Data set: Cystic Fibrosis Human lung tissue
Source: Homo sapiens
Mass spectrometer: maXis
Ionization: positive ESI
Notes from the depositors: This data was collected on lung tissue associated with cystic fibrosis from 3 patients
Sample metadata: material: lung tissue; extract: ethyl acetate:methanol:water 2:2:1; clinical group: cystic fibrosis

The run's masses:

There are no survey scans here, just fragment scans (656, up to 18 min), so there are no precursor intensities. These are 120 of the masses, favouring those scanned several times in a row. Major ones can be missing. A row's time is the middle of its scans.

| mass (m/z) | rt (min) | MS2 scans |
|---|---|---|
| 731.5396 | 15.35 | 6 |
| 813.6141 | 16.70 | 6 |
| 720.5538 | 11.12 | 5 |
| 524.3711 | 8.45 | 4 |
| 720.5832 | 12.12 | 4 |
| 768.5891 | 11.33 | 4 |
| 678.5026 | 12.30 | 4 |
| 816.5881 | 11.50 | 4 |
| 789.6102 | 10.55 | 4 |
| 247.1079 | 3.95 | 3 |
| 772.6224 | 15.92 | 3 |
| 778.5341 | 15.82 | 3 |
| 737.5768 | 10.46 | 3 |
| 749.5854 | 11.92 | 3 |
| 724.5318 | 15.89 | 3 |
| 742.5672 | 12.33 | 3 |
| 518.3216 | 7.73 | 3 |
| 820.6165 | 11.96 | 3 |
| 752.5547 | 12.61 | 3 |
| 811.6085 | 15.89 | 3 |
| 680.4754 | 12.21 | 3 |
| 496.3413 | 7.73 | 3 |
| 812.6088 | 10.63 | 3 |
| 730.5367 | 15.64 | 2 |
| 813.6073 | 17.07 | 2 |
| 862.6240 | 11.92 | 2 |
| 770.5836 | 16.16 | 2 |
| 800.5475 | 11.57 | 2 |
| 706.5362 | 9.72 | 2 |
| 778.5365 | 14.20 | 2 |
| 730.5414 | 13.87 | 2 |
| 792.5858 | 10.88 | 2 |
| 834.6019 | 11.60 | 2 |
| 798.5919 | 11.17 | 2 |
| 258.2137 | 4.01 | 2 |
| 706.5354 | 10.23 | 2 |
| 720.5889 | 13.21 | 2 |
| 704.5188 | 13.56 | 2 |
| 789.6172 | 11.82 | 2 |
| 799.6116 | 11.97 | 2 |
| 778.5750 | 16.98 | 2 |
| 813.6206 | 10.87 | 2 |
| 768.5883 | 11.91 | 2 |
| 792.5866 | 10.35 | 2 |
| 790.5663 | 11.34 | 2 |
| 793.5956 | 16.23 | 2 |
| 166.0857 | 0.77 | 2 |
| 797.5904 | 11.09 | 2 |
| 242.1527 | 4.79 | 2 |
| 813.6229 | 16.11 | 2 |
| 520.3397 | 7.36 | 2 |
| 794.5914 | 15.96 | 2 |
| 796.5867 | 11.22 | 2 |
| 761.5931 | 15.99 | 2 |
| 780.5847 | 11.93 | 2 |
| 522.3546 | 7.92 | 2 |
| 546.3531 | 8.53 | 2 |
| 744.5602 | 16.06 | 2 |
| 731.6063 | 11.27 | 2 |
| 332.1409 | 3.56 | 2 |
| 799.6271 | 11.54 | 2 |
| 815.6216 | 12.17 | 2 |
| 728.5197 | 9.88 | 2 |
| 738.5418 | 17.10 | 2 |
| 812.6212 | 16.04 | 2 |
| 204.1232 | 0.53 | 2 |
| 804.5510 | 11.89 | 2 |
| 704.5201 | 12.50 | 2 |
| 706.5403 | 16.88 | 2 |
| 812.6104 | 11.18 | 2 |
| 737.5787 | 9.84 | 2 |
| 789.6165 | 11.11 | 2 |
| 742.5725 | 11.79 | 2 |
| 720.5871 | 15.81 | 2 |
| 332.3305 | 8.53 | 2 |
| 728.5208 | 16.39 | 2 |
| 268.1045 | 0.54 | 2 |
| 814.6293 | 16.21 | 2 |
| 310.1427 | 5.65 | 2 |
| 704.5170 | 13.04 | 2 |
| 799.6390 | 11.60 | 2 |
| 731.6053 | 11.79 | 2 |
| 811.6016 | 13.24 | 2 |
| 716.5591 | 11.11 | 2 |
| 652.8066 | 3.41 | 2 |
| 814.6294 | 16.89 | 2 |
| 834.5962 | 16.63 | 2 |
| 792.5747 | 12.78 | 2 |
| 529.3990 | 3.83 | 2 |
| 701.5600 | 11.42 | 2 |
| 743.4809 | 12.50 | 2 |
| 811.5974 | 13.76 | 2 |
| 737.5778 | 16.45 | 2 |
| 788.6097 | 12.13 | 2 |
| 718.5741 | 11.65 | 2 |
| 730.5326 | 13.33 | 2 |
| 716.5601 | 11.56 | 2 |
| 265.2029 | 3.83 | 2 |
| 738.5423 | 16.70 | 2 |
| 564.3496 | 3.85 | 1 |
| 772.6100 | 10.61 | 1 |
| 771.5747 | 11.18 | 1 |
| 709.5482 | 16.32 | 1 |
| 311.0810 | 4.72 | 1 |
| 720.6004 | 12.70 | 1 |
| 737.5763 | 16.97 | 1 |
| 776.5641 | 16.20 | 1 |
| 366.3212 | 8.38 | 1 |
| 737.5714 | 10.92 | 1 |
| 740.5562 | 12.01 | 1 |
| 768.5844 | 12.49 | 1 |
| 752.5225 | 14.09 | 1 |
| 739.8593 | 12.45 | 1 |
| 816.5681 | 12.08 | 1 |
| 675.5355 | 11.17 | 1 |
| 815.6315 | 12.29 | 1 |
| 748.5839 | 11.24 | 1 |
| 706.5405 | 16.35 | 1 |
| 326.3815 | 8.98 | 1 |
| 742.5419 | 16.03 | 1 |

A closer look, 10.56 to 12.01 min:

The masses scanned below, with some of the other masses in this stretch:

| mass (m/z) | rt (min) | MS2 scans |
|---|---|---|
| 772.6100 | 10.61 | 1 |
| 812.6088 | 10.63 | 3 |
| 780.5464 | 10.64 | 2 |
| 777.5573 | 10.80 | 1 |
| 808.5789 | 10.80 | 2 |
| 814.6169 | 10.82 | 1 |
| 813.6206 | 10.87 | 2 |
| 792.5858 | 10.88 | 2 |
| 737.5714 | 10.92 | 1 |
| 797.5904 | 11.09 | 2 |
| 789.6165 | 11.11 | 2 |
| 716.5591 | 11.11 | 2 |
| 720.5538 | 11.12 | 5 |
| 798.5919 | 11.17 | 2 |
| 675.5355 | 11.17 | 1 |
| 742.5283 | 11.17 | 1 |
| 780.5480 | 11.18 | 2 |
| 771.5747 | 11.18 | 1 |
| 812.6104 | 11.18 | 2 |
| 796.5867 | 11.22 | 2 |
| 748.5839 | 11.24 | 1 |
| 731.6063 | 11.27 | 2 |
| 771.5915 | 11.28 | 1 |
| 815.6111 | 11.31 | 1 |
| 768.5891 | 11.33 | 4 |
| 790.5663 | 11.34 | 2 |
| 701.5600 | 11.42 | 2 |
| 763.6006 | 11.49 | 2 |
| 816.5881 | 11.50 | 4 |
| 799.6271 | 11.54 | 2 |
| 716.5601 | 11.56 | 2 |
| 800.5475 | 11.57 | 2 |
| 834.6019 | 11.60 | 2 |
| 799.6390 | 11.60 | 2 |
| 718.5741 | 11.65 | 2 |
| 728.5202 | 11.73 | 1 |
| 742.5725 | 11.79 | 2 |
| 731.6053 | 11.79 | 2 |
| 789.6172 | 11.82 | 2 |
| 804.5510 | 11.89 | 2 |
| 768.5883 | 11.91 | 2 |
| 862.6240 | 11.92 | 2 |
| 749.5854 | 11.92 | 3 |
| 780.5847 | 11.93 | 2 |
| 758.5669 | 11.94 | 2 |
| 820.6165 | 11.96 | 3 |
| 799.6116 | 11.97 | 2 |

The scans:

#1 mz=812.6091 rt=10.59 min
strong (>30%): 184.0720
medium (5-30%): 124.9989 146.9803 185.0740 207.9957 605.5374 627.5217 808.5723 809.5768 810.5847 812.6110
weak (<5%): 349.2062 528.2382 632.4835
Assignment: C46H87NO8P+; most likely C46H86NO8P as [M+H]+. No structure assigned. A better scan would help confirm this.

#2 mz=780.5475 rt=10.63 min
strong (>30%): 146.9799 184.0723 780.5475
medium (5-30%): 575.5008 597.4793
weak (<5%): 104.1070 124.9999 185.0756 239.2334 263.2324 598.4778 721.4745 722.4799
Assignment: Tentative composition C42H80NNaO8P+. Class: Glycerophospholipids.

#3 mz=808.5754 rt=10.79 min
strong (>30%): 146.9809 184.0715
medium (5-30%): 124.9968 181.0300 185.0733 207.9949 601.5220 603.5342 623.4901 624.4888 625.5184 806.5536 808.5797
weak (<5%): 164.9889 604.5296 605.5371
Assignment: A weak lead: PC 38:6, C46H80NO8P, [M+H]+. The selected precursor is its M+2 isotope peak.

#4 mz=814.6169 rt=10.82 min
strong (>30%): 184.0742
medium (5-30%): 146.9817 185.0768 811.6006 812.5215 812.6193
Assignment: A weak lead: PC 38:3, C46H86NO8P, [M+H]+. The selected precursor is its M+2 isotope peak.

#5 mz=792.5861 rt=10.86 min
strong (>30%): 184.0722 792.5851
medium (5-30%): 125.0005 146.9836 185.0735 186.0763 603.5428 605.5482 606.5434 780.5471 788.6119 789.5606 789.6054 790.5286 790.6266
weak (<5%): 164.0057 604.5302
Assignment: C46H83NO7P+; most likely C46H82NO7P as [M+H]+. No structure assigned. Class: Glycerophospholipids.

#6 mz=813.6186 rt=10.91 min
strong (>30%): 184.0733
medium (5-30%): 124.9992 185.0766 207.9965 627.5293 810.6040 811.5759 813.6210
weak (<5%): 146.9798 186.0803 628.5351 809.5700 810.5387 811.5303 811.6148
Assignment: Probably PC 38:3, C46H86NO8P, as [M+H]+. The selected precursor is its M+1 isotope peak.

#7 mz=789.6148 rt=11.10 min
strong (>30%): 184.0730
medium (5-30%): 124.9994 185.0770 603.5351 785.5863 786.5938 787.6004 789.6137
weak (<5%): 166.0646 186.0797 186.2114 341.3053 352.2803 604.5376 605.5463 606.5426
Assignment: A weak lead: PC 36:1, C44H86NO8P, [M+H]+. The selected precursor is its M+1 isotope peak.

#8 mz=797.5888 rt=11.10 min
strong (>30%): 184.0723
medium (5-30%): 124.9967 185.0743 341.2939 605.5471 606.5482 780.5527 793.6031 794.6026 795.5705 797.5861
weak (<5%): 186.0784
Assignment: Tentative composition C45H83NO8P+.

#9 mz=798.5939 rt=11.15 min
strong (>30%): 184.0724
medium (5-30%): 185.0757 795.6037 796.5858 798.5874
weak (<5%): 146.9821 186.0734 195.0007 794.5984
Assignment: Tentative composition C45H83NO8P+.

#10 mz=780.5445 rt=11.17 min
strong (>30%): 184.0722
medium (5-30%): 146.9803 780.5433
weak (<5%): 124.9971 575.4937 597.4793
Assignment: Tentative composition C42H80NNaO8P+. Another ion of the same compound would help confirm this.

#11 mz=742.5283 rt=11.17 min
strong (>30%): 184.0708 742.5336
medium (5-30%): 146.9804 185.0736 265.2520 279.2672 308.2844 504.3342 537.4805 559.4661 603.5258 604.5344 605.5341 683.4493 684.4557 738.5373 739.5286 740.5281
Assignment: Tentative composition C39H78NNaO8P+. A better scan would help confirm this.

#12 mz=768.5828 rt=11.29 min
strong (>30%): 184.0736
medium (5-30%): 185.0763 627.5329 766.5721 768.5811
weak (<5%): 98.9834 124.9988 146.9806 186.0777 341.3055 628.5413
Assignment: [M+H]+ of PC O-36:4, C44H82NO7P.

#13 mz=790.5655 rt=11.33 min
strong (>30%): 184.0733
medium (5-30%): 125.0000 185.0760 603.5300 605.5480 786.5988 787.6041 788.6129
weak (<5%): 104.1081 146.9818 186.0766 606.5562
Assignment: Elutes with scan 12, and the two masses fit one molecule, C44H82NO7P, as [M+H]+ there and [M+Na]+ here. Without that clue: C42H81NO10P+; most likely C42H80NO10P as [M+H]+. No structure assigned. Class: Glycerophospholipids.

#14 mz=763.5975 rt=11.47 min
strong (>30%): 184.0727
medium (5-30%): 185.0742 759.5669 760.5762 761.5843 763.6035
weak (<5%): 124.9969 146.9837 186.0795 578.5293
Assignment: A weak lead: PC 33:1, C41H80NO8P, [M+NH4]+. Another ion of the same compound would help confirm this.

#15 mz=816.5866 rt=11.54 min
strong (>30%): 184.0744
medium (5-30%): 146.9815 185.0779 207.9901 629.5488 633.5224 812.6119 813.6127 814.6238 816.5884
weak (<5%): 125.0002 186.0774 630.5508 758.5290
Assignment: Tentative composition C46H84NNaO7P+. Class: Glycerophospholipids. A better scan would help confirm this.

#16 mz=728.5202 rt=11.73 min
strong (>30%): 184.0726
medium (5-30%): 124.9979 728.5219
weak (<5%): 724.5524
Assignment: C40H75NO8P+; most likely C40H74NO8P as [M+H]+. No structure assigned. Class: Glycerophospholipids.

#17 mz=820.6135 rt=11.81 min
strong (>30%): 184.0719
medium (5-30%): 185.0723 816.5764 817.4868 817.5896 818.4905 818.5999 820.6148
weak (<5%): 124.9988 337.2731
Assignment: Probably PC O-40:6, C48H86NO7P, as [M+H]+. A better scan would help confirm this.

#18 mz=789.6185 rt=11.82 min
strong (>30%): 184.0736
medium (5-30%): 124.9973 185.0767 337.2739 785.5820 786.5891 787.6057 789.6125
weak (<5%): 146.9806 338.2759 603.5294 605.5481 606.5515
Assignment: Probably PC 36:1, C44H86NO8P, as [M+H]+. The selected precursor is its M+1 isotope peak.

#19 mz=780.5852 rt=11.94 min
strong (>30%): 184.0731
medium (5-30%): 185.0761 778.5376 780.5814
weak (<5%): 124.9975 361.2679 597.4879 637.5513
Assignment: Tentative composition C45H83NO7P+. A better scan would help confirm this.

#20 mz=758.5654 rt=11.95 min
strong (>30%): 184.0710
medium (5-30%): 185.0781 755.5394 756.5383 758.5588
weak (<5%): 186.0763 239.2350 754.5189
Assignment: Lipid: PC 34:2 (C42H80NO8P, [M+H]+). Sum composition; the individual chains are not resolved.

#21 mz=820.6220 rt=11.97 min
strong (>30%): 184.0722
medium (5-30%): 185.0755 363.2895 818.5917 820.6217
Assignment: C48H87NO7P+; most likely C48H86NO7P as [M+H]+. No structure assigned. Class: Glycerophospholipids.

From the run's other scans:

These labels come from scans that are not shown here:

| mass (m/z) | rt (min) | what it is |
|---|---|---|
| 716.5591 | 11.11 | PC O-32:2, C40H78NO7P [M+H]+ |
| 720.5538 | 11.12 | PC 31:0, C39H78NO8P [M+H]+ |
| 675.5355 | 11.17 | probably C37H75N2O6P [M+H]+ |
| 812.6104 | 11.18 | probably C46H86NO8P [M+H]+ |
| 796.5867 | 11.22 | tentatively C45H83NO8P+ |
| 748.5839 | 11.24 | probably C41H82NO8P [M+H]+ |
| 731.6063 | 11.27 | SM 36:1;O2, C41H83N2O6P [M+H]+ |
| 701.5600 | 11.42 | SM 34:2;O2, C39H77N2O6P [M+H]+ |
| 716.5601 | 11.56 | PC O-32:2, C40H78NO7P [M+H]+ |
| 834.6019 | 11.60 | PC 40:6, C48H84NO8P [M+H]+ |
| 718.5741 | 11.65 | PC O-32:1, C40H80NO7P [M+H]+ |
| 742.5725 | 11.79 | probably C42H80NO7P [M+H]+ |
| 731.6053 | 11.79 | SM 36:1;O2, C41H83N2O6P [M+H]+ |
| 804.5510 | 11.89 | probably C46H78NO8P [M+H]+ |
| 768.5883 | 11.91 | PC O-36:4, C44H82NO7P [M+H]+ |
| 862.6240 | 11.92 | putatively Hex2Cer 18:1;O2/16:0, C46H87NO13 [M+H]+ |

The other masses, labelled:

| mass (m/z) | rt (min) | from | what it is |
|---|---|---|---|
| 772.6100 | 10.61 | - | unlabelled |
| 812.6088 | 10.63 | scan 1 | probably C46H86NO8P [M+H]+ |
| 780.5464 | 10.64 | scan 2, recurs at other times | tentatively C42H80NNaO8P+ (perhaps background, or a peak's tail) |
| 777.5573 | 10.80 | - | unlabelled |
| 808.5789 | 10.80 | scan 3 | perhaps an isotope peak of C46H81NO8P+ |
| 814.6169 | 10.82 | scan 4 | perhaps an isotope peak of C46H87NO8P+ |
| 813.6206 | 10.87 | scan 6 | perhaps an isotope peak of C46H87NO8P+ |
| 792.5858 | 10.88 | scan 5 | probably C46H82NO7P [M+H]+ |
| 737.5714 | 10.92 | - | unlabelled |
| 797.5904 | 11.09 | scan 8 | perhaps an isotope peak of C45H83NO8P+ |
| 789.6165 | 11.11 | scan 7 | perhaps an isotope peak of C44H87NO8P+ |
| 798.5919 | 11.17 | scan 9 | perhaps an isotope peak of C45H83NO8P+ |
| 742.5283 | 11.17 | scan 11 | tentatively C39H78NNaO8P+ |
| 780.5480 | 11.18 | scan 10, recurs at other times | tentatively C42H80NNaO8P+ (perhaps background, or a peak's tail) |
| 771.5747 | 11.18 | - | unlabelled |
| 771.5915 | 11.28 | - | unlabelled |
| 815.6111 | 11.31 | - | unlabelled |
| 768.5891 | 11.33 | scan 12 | PC O-36:4, C44H82NO7P [M+H]+ |
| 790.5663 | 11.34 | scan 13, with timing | probably C42H80NO10P [M+H]+, though it may just be [M+Na]+ of the molecule that gives 768.5891 (PC O-36:4) |
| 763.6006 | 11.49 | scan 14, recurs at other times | tentatively PC 33:1, C41H80NO8P [M+NH4]+ (perhaps background, or a peak's tail) |
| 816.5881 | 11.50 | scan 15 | tentatively C46H84NNaO7P+ |
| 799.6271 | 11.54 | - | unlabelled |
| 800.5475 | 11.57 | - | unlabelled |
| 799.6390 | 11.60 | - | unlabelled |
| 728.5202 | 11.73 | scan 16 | probably C40H74NO8P [M+H]+ |
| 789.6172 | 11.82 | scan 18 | perhaps an isotope peak of C44H87NO8P+ |
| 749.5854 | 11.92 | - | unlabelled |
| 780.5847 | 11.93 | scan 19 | tentatively C45H83NO7P+ |
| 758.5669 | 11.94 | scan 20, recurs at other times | PC 34:2, C42H80NO8P [M+H]+ (perhaps background, or a peak's tail) |
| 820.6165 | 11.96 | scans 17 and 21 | likely PC O-40:6, C48H86NO7P [M+H]+ |
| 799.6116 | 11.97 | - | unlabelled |